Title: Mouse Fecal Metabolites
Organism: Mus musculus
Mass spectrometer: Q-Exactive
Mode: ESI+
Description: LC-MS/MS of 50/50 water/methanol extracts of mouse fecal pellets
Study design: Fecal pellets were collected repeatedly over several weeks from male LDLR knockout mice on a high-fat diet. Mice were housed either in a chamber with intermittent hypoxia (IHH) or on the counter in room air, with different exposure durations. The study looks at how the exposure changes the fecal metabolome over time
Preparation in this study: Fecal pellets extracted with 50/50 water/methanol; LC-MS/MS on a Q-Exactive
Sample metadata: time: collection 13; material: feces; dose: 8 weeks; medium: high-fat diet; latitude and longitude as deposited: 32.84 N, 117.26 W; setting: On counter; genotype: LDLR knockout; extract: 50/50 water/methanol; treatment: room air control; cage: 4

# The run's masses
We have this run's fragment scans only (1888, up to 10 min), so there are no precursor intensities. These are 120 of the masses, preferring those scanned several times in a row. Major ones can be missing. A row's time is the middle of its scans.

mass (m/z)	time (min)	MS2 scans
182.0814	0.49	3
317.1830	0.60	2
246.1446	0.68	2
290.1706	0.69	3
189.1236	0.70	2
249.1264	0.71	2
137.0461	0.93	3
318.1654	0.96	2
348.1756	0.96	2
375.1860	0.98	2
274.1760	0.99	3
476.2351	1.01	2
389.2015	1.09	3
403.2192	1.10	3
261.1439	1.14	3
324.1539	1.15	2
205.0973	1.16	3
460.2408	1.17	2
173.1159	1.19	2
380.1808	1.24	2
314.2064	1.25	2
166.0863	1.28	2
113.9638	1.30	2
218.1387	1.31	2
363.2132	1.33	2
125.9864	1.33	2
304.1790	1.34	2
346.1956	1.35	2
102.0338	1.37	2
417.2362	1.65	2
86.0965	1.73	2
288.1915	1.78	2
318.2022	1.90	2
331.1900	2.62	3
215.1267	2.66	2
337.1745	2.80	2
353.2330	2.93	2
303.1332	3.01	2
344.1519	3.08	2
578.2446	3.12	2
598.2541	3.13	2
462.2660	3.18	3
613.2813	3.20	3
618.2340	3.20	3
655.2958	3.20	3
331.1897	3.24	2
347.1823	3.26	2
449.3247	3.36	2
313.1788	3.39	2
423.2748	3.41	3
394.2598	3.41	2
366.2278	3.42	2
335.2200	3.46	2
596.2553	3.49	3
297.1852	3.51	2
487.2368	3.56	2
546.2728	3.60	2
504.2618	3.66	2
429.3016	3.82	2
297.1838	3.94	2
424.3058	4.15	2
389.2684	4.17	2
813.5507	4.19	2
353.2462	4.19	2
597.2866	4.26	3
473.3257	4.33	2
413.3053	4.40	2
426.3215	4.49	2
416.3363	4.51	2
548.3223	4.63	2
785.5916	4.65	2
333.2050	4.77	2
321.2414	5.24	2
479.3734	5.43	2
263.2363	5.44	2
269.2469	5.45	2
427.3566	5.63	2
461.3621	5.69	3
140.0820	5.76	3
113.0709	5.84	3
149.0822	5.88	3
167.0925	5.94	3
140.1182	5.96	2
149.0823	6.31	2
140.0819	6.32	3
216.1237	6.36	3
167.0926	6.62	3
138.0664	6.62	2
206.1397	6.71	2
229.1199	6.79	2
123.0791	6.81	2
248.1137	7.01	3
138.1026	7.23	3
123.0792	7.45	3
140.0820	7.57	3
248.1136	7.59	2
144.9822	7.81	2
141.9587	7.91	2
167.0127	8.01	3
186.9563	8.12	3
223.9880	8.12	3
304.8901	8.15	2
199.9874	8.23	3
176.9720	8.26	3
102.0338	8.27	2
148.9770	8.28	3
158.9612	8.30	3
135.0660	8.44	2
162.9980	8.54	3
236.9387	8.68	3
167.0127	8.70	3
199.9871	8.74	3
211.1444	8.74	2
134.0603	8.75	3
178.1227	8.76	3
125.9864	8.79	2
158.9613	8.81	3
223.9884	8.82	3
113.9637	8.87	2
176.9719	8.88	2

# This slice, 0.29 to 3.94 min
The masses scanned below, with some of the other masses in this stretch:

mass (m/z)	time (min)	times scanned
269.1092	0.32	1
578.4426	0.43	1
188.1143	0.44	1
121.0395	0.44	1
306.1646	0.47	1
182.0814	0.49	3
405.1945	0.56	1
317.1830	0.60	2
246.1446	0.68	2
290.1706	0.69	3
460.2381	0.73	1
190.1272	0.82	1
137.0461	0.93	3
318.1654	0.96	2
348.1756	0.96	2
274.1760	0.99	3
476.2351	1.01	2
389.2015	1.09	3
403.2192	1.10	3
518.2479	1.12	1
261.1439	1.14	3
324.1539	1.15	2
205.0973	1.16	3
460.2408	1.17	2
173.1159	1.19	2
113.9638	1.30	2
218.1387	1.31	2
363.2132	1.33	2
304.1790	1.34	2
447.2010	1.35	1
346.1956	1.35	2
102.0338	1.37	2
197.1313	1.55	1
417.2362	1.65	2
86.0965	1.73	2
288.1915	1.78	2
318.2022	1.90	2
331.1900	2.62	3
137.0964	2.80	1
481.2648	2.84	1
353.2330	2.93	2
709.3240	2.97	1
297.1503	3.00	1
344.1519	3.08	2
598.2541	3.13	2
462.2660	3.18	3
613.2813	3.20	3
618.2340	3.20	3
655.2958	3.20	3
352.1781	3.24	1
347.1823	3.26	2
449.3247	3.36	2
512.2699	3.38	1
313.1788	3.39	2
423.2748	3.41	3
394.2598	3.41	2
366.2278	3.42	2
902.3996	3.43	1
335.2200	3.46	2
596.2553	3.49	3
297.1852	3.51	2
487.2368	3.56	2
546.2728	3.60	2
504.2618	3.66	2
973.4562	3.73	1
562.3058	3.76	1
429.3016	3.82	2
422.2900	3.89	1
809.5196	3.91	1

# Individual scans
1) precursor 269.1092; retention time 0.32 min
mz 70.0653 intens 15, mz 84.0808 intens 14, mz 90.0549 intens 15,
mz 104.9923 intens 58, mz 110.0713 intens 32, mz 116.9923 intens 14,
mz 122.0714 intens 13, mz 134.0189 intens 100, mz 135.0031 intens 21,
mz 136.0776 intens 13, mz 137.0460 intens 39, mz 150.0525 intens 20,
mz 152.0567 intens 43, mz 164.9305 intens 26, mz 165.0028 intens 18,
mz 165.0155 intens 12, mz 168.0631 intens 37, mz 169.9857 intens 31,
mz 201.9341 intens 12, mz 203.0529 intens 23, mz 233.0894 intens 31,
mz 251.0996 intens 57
Losses from the precursor: H2O to 251.0996, 2 H2O to 233.0894. Fragments with one fitting formula: 90.0549 C3H8NO2+, 84.0808 C5H10N+, 70.0653 C4H8N+. No confident formula. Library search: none.

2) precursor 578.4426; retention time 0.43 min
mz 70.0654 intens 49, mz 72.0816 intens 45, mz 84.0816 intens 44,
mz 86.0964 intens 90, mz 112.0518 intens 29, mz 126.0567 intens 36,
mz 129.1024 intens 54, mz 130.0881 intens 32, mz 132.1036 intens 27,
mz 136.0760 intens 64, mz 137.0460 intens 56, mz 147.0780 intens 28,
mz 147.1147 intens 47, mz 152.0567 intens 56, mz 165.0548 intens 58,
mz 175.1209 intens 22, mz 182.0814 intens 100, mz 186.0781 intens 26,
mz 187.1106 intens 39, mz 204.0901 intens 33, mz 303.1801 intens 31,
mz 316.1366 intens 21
Fragments with one fitting formula: 86.0964 C5H12N+, 84.0816 C5H10N+, 72.0816 C4H10N+, 70.0654 C4H8N+. Possible markers: 86.0964 (leucine or isoleucine immonium), 84.0816 (lysine or pipecolate immonium), 70.0654 (proline immonium). No confident formula. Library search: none.

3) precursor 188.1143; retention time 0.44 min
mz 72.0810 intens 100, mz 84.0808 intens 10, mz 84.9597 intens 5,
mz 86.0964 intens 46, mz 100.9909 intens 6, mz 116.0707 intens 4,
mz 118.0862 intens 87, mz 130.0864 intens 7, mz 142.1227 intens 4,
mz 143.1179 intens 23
Fragments with one fitting formula: 118.0862 C5H12NO2+, 86.0964 C5H12N+, 84.0808 C5H10N+, 72.0810 C4H10N+. Possible markers: 86.0964 (leucine or isoleucine immonium). No confident formula. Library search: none.

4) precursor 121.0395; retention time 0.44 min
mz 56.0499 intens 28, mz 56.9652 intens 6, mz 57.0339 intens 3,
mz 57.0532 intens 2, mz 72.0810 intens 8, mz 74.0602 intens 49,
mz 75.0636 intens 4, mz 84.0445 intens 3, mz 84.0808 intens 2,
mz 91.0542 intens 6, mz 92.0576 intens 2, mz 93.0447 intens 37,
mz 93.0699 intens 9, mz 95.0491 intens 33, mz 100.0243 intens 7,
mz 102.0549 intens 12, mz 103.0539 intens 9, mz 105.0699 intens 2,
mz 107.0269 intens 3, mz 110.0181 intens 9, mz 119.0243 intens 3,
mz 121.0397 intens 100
Ion formula probably C6H5N2O+. This ion alone may not settle the call.

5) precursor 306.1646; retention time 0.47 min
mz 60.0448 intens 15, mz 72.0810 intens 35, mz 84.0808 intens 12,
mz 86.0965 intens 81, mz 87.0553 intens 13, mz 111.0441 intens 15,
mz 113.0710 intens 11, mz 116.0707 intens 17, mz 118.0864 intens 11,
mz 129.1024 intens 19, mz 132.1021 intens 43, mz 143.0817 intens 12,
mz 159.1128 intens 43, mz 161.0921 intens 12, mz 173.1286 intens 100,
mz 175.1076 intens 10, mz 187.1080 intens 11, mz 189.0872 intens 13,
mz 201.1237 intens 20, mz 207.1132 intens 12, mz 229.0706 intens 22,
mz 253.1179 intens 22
Ion formula probably C12H24N3O6+.
Fragment ions: 253.1179 C12H17N2O4+ loss of 2 H2O + NH3; 207.1132 C11H15N2O2+; 201.1237 C9H17N2O3+; 189.0872 C7H13N2O4+; 187.1080 C8H15N2O3+; 175.1076 C7H15N2O3+; 173.1286 C8H17N2O2+; 161.0921 C6H13N2O3+; 159.1128 C7H15N2O2+; 143.0817 C6H11N2O2+; 132.1021 C6H14NO2+; 129.1024 C6H13N2O+; 118.0864 C5H12NO2+; 116.0707 C5H10NO2+; 113.0710 C5H9N2O+; 111.0441 C6H7O2+; 87.0553 C3H7N2O+; 86.0965 C5H12N+; 84.0808 C5H10N+; 72.0810 C4H10N+; 60.0448 C2H6NO+
Candidates for C12H23N3O6 [M+H]+, with the chance of each: Ser-Ile-Ser, CCC(C)C(NC(=O)C(N)CO)C(=O)NC(CO)C(=O)O 12%; Ser-Ser-Ile, CCC(C)C(NC(=O)C(CO)NC(=O)C(N)CO)C(=O)O 11%; Ser-Val-Thr, CC(C)C(NC(=O)C(N)CO)C(=O)NC(C(=O)O)C(C)O 8%; Thr-Val-Ser, CC(C)C(NC(=O)C(N)C(C)O)C(=O)NC(CO)C(=O)O 7%; Ser-Leu-Ser, CC(C)CC(NC(=O)C(N)CO)C(=O)NC(CO)C(=O)O 6%; none of these 56%

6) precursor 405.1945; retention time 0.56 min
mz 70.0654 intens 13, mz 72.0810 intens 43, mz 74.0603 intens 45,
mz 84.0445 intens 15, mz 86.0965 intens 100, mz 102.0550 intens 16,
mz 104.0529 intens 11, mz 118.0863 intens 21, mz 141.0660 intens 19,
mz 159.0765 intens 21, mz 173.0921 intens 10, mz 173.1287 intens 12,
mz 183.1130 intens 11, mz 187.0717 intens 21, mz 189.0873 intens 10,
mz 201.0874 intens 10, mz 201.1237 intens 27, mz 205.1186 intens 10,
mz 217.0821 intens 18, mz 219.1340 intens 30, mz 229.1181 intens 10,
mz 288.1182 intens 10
C16H29N4O8+; most likely C16H28N4O8 as [M+H]+. No structure assigned. Class: Polypeptides.
Fragment ions: 288.1182 C11H18N3O6+; 229.1181 C10H17N2O4+; 219.1340 C9H19N2O4+; 217.0821 C8H13N2O5+; 205.1186 C8H17N2O4+; 201.1237 C9H17N2O3+; 201.0874 C8H13N2O4+; 189.0873 C7H13N2O4+; 187.0717 C7H11N2O4+; 183.1130 C9H15N2O2+; 173.1287 C8H17N2O2+; 173.0921 C7H13N2O3+; 159.0765 C6H11N2O3+; 141.0660 C6H9N2O2+; 118.0863 C5H12NO2+; 102.0550 C4H8NO2+; 86.0965 C5H12N+; 84.0445 C4H6NO+; 74.0603 C3H8NO+; 72.0810 C4H10N+; 70.0654 C4H8N+

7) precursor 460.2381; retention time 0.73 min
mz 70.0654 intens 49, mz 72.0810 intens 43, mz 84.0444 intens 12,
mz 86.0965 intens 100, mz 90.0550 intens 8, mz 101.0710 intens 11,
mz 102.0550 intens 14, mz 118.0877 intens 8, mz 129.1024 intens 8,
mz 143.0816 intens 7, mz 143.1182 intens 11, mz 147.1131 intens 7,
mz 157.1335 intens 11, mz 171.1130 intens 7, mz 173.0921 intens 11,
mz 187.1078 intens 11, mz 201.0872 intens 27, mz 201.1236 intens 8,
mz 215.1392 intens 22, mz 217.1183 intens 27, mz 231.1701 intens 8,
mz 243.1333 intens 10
C19H34N5O8+; most likely C19H33N5O8 as [M+H]+. No structure assigned.
Fragment ions: 243.1333 C11H19N2O4+; 231.1701 C11H23N2O3+; 217.1183 C9H17N2O4+; 215.1392 C10H19N2O3+; 201.1236 C9H17N2O3+; 201.0872 C8H13N2O4+; 187.1078 C8H15N2O3+; 173.0921 C7H13N2O3+; 171.1130 C8H15N2O2+; 157.1335 C8H17N2O+; 147.1131 C6H15N2O2+; 143.1182 C7H15N2O+; 143.0816 C6H11N2O2+; 129.1024 C6H13N2O+; 102.0550 C4H8NO2+; 101.0710 C4H9N2O+; 90.0550 C3H8NO2+; 86.0965 C5H12N+; 84.0444 C4H6NO+; 72.0810 C4H10N+; 70.0654 C4H8N+

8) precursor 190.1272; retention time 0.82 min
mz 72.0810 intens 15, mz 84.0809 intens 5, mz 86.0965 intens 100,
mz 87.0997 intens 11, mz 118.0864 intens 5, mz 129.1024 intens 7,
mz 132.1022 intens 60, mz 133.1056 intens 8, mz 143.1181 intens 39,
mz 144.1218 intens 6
C8H17N2O3+; most likely C8H16N2O3 as [M+H]+. No structure assigned. Class: Carboxylic acids and derivatives. The selected precursor is its M+1 isotope peak.

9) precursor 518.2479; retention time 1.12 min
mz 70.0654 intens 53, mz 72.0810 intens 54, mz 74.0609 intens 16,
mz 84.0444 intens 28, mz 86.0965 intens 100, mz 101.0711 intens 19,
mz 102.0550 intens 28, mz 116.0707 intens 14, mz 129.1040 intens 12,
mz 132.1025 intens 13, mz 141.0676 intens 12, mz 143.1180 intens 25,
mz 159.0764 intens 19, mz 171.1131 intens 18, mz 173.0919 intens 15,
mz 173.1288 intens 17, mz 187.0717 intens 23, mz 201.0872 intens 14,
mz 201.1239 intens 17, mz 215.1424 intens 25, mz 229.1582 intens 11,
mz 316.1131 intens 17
C21H36N5O10+; most likely C21H35N5O10 as [M+H]+. No structure assigned.
Fragment ions: 316.1131 C12H18N3O7+; 229.1582 C16H21O+; 215.1424 C15H19O+; 201.1239 C9H17N2O3+; 201.0872 C8H13N2O4+; 187.0717 C7H11N2O4+; 173.1288 C8H17N2O2+; 173.0919 C7H13N2O3+; 171.1131 C8H15N2O2+; 159.0764 C6H11N2O3+; 143.1180 C7H15N2O+; 132.1025 C6H14NO2+; 116.0707 C5H10NO2+; 102.0550 C4H8NO2+; 101.0711 C4H9N2O+; 86.0965 C5H12N+; 84.0444 C4H6NO+; 74.0609 C3H8NO+; 72.0810 C4H10N+; 70.0654 C4H8N+

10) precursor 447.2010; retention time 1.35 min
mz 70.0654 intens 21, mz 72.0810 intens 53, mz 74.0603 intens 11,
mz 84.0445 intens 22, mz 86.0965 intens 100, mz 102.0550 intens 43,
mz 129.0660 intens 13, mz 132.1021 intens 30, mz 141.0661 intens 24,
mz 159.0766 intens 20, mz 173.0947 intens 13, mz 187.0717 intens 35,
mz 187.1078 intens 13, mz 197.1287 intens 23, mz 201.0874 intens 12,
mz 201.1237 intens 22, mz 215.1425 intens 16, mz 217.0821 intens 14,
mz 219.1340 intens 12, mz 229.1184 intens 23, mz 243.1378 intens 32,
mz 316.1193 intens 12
Fragments with one fitting formula: 102.0550 C4H8NO2+, 86.0965 C5H12N+, 84.0445 C4H6NO+, 74.0603 C3H8NO+, 72.0810 C4H10N+, 70.0654 C4H8N+. Possible markers: 86.0965 (leucine or isoleucine immonium), 84.0445 (glutamate or glutamine fragment), 70.0654 (proline immonium). No confident formula. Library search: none.

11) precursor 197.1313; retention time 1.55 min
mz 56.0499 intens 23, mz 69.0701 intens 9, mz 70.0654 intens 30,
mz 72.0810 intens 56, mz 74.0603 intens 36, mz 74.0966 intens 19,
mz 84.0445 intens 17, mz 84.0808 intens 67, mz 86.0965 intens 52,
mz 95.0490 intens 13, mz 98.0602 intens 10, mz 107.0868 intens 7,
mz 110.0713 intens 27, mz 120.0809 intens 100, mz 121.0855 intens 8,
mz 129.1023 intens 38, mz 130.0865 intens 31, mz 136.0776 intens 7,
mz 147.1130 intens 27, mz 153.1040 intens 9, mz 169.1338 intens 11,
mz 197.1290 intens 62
Fragments with one fitting formula: 107.0868 C8H11+, 74.0966 C4H12N+, 69.0701 C5H9+. No confident formula. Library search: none.

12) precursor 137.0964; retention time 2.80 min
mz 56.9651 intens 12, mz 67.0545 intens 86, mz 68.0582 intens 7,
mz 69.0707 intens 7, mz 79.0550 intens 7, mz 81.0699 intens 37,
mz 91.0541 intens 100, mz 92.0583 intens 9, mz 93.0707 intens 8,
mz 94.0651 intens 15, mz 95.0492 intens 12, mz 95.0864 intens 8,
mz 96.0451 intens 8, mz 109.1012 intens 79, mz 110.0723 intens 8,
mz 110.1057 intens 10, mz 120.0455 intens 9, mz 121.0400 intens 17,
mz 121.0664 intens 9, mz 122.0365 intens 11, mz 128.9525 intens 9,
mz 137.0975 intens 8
Ion formula C9H13O+; adduct and structure open.
Fragment ions: 137.0975 C9H13O+ (precursor); 109.1012 C8H13+ loss of CO; 95.0864 C7H11+ loss of C2H2O; 95.0492 C6H7O+ loss of C3H6; 93.0707 C7H9+ loss of C2H4O; 91.0541 C7H7+ loss of C2H6O; 81.0699 C6H9+ loss of C3H4O; 79.0550 C6H7+ loss of C3H6O; 69.0707 C5H9+ loss of C4H4O; 67.0545 C5H7+ loss of C4H6O

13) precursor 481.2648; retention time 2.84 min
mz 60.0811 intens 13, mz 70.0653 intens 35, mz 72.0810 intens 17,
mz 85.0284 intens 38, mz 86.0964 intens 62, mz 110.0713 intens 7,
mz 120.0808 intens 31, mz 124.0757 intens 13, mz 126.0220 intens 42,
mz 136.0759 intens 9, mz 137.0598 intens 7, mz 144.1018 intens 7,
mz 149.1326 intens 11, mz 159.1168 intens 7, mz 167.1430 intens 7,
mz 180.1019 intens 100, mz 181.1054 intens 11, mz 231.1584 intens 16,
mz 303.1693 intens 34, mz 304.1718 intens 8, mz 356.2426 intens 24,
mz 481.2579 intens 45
Fragments with one fitting formula: 159.1168 C12H15+, 149.1326 C11H17+, 120.0808 C8H10N+, 86.0964 C5H12N+, 85.0284 C4H5O2+, 72.0810 C4H10N+, 70.0653 C4H8N+, 60.0811 C3H10N+. Possible markers: 120.0808 (phenylalanine immonium), 86.0964 (leucine or isoleucine immonium), 85.0284 (the acylcarnitine marker). No confident formula. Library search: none.

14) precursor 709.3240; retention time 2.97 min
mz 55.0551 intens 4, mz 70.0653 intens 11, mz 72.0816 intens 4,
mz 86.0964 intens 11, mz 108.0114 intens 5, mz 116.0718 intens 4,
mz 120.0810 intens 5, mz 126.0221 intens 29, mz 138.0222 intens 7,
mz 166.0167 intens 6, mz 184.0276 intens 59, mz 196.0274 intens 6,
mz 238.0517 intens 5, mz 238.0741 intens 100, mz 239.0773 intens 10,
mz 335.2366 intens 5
Fragments with one fitting formula: 86.0964 C5H12N+, 70.0653 C4H8N+. No confident formula. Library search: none.

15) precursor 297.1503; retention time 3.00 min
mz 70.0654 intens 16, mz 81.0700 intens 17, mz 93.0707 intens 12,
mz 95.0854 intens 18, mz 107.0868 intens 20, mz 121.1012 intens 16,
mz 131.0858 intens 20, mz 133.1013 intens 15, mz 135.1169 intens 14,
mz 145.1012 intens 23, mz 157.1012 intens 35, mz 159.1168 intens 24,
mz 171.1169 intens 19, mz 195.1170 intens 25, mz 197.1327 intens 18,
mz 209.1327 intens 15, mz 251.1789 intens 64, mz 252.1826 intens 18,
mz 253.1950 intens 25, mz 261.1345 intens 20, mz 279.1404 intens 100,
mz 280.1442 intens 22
Losses from the precursor: H2O to 279.1404. Fragments with one fitting formula: 171.1169 C13H15+, 159.1168 C12H15+, 157.1012 C12H13+, 145.1012 C11H13+, 135.1169 C10H15+, 133.1013 C10H13+, 131.0858 C10H11+, 121.1012 C9H13+, 107.0868 C8H11+, 95.0854 C7H11+, 93.0707 C7H9+, 81.0700 C6H9+, 70.0654 C4H8N+. Possible markers: 70.0654 (proline immonium). No confident formula. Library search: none.

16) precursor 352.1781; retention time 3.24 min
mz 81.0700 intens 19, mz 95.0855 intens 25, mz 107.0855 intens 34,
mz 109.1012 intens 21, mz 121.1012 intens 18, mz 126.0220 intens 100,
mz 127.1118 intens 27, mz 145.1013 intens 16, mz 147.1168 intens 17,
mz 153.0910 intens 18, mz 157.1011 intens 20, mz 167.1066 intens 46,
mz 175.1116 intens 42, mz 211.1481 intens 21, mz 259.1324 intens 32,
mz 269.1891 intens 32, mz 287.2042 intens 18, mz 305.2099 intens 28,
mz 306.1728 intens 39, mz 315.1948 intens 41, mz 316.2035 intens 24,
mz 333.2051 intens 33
C15H30NO6S+; most likely C15H29NO6S as [M+H]+. No structure assigned.
Fragment ions: 306.1728 C14H28NO4S+ loss of CH2O2; 175.1116 C12H15O+; 167.1066 C10H15O2+; 157.1011 C12H13+; 153.0910 C9H13O2+; 147.1168 C11H15+; 145.1013 C11H13+; 127.1118 C8H15O+; 126.0220 C2H8NO3S+; 121.1012 C9H13+; 109.1012 C8H13+; 107.0855 C8H11+; 95.0855 C7H11+; 81.0700 C6H9+
Candidates for C15H29NO6S [M+H]+, with the chance of each: O=C(O)CCCCCCCCCCCC(=O)NCCS(=O)(=O)O (in silico) 15%; none of these 85%

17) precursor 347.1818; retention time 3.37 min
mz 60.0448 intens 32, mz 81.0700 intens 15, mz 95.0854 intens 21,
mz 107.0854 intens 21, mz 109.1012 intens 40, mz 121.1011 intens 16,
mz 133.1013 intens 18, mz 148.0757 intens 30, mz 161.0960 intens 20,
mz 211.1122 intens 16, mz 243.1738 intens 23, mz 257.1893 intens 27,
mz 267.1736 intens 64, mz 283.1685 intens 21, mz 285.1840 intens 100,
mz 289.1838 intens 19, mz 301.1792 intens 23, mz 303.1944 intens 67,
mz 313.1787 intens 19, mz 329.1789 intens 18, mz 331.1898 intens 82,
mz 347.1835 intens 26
Fragments with one fitting formula: 133.1013 C10H13+, 121.1011 C9H13+, 109.1012 C8H13+, 107.0854 C8H11+, 95.0854 C7H11+, 81.0700 C6H9+, 60.0448 C2H6NO+. No confident formula. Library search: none.

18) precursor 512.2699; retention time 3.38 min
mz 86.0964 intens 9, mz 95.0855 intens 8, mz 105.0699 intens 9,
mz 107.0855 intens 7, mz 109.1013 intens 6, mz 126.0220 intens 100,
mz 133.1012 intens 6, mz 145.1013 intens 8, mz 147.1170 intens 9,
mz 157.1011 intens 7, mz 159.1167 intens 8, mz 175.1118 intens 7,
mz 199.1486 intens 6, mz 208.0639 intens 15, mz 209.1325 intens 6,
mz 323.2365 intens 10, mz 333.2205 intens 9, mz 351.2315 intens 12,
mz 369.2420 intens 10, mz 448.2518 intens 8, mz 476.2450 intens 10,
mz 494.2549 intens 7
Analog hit: (((3a,4b,7a)-3,4,7-trihydroxy-24-oxocholan-24-yl)amino)ethanesulfonic acid | CC(CCC(=O)NCCS(=O)(=O)O)C1CCC2C3C(O)CC4C(O)C(O)CCC4(C)C3CCC12C | [M+H-2H2O]+ | delta +31.9898 | +O2. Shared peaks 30, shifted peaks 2. Ion formula C26H42NO7S+. The scaffold is a hypothesis.
Fragment ions: 369.2420 C24H33O3+; 351.2315 C24H31O2+; 209.1325 C16H17+; 208.0639 C7H14NO4S+; 199.1486 C15H19+; 175.1118 C12H15O+; 159.1167 C12H15+; 157.1011 C12H13+; 147.1170 C11H15+; 145.1013 C11H13+; 133.1012 C10H13+; 126.0220 C2H8NO3S+; 109.1013 C8H13+; 107.0855 C8H11+; 105.0699 C8H9+; 95.0855 C7H11+

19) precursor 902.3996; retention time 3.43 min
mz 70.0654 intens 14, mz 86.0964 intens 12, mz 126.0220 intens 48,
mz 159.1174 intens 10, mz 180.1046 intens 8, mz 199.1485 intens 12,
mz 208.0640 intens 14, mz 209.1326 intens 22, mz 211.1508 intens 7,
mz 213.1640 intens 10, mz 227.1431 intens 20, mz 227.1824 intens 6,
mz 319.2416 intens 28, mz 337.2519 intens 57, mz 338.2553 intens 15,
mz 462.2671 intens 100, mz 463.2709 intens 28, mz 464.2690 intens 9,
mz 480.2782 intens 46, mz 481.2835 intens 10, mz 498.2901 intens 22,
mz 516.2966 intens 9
Fragments with one fitting formula: 159.1174 C12H15+, 86.0964 C5H12N+, 70.0654 C4H8N+. No confident formula. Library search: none.

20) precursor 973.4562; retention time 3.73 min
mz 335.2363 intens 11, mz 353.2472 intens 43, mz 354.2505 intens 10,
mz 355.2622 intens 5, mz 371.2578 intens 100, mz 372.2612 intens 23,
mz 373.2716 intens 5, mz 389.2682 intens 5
Ion formula probably C48H77O16S2+. Class: Steroids and steroid derivatives. This ion alone may not settle the call.
Fragment ions: 389.2682 C24H37O4+; 373.2716 C24H37O3+; 371.2578 C24H35O3+; 355.2622 C24H35O2+; 353.2472 C24H33O2+; 335.2363 C24H31O+

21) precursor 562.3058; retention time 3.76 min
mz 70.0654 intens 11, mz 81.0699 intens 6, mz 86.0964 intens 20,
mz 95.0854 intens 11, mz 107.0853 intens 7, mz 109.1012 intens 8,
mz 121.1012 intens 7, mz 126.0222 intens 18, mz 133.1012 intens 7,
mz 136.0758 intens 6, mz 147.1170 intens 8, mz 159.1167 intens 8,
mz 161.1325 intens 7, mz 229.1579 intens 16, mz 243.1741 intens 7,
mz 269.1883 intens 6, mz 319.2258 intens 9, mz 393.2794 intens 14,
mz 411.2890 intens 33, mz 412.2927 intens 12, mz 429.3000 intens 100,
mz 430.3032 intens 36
Ion formula C27H48NO9S+; adduct and structure open.
Fragment ions: 429.3000 C24H45O4S+; 393.2794 C24H41O2S+; 319.2258 C20H31O3+; 269.1883 C19H25O+; 243.1741 C17H23O+; 229.1579 C16H21O+; 161.1325 C12H17+; 159.1167 C12H15+; 147.1170 C11H15+; 133.1012 C10H13+; 121.1012 C9H13+; 109.1012 C8H13+; 107.0853 C8H11+; 95.0854 C7H11+; 81.0699 C6H9+

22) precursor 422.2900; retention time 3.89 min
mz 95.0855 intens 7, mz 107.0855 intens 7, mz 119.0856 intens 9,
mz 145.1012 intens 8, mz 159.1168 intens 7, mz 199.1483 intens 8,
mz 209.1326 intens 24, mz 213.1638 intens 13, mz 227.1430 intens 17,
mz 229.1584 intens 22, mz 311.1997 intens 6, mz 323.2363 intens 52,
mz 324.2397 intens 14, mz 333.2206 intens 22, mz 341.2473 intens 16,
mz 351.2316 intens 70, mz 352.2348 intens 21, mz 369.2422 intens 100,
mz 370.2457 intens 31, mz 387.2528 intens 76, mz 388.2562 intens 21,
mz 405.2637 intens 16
[M+NH4]+ of C24H36O5; a weak lead is 3a-7,12-diketo-cholanic-acid, CC(CCC(=O)O)C1CCC2C3C(=O)CC4CC(O)CCC4(C)C3CC(=O)C12C or something close to it. Class: Steroids and steroid derivatives.
Fragment ions: 405.2637 C24H37O5+ loss of NH3; 387.2528 C24H35O4+ loss of H2O + NH3; 369.2422 C24H33O3+ loss of 2 H2O + NH3; 351.2316 C24H31O2+; 341.2473 C23H33O2+; 333.2206 C24H29O+; 323.2363 C23H31O+; 311.1997 C21H27O2+; 229.1584 C16H21O+; 227.1430 C16H19O+; 213.1638 C16H21+; 209.1326 C16H17+; 199.1483 C15H19+; 159.1168 C12H15+; 145.1012 C11H13+; 119.0856 C9H11+; 107.0855 C8H11+; 95.0855 C7H11+
Candidates for C24H36O5 [M+NH4]+, with the chance of each: 3a-7,12-diketo-cholanic-acid, CC(CCC(=O)O)C1CCC2C3C(=O)CC4CC(O)CCC4(C)C3CC(=O)C12C 34%; 3alpha-Hydroxy-1,7-dioxo-5beta-cholan-24-oic Acid, CC(CCC(=O)O)C1CCC2C3C(=O)CC4CC(O)CC(=O)C4(C)C3CCC12C 5%; CC(CCC(=O)O)C1CCC2C3CC(=O)C4CC(=O)CCC4(C)C3CC(O)C12C 3%; none of these 58%

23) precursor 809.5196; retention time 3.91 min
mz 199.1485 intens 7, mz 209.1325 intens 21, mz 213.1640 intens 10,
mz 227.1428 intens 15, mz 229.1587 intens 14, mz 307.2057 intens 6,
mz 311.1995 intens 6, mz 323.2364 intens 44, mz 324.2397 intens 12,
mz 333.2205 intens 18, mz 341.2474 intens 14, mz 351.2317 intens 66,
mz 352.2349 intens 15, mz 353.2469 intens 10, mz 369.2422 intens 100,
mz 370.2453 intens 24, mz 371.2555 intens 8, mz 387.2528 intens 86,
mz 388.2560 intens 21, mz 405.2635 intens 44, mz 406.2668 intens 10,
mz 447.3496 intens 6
Elutes with scan 22, and the two masses fit one molecule, C24H36O5, as [M+NH4]+ there and [2M+H]+ here. That would make the ion C48H73O10+.
Fragment ions: 447.3496 C28H47O4+; 405.2635 C24H37O5+; 387.2528 C24H35O4+; 371.2555 C24H35O3+; 369.2422 C24H33O3+; 353.2469 C24H33O2+; 351.2317 C24H31O2+; 341.2474 C23H33O2+; 333.2205 C24H29O+; 323.2364 C23H31O+; 311.1995 C21H27O2+; 307.2057 C22H27O+; 229.1587 C16H21O+; 227.1428 C16H19O+; 213.1640 C16H21+; 209.1325 C16H17+; 199.1485 C15H19+

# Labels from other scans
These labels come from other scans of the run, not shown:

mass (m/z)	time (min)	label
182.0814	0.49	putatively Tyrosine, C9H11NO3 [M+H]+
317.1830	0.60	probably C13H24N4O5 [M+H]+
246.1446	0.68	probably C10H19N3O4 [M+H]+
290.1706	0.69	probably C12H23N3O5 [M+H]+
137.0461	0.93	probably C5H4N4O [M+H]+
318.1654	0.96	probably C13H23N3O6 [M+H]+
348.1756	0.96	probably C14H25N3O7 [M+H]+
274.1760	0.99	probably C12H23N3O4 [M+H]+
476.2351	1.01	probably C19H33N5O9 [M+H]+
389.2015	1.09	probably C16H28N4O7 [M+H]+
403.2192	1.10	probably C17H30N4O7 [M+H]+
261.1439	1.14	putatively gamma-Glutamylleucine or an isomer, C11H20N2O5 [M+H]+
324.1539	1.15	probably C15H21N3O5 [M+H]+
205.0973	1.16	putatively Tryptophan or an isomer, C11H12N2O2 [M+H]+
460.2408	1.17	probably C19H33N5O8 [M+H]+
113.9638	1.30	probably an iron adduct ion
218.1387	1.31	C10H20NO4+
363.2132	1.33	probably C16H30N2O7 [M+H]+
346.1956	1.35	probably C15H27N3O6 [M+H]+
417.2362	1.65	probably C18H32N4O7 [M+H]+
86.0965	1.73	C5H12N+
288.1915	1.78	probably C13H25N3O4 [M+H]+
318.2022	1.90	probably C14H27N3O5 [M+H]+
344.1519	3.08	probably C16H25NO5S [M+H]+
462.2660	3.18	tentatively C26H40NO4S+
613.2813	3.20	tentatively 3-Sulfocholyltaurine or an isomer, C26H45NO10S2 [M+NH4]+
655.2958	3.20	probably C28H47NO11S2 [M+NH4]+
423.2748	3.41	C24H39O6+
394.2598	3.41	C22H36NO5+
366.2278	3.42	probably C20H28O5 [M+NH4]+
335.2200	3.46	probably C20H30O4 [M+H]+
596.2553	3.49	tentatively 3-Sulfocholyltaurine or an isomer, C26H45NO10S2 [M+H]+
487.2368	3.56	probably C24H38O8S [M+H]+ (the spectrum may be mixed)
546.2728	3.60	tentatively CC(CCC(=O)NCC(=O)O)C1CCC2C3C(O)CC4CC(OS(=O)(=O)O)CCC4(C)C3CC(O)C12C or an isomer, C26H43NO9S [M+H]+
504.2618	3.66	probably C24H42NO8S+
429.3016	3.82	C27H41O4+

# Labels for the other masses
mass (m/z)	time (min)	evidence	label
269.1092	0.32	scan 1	unknown
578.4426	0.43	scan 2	unknown
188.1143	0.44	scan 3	unknown
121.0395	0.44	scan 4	tentatively C6H5N2O+
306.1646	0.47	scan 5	tentatively C12H24N3O6+
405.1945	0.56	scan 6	probably C16H28N4O8 [M+H]+
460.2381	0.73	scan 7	probably C19H33N5O8 [M+H]+
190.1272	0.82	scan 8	perhaps an isotope peak of C8H17N2O3+
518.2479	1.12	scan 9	probably C21H35N5O10 [M+H]+
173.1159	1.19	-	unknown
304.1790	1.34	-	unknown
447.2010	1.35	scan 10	unknown
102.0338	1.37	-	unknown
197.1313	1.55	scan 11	unknown
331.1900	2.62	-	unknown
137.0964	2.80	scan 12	C9H13O+
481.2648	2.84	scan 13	unknown
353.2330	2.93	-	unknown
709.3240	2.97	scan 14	unknown
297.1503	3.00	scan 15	unknown
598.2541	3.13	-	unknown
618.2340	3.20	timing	probably [M+Na]+ of the molecule that gives 613.2813 (tentatively 3-Sulfocholyltaurine or an isomer)
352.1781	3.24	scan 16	probably C15H29NO6S [M+H]+
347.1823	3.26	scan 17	unknown
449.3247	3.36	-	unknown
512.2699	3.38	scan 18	C26H42NO7S+
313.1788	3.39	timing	probably [M+H-2H2O]+ of the molecule that gives 366.2278 (C20H28O5)
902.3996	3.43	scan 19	unknown
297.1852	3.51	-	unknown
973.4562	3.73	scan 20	tentatively C48H77O16S2+
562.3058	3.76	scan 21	C27H48NO9S+
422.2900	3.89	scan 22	tentatively 3a-7,12-diketo-cholanic-acid or an isomer, C24H36O5 [M+NH4]+
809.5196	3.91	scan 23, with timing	probably [2M+H]+ of the molecule that gives 422.2900 (tentatively 3a-7,12-diketo-cholanic-acid or an isomer)

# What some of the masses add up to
- At 3.20 min, 2 masses probably come from one molecule, tentatively 3-Sulfocholyltaurine or an isomer (C26H45NO10S2): 613.2813 [M+NH4]+ and 618.2340 [M+Na]+.
- At 3.42 min, 2 masses probably come from one molecule, C20H28O5: 366.2278 [M+NH4]+ and 313.1788 [M+H-2H2O]+.
- At 3.89 min, 2 masses probably come from one molecule, tentatively 3a-7,12-diketo-cholanic-acid or an isomer (C24H36O5): 422.2900 [M+NH4]+ and 809.5196 [2M+H]+.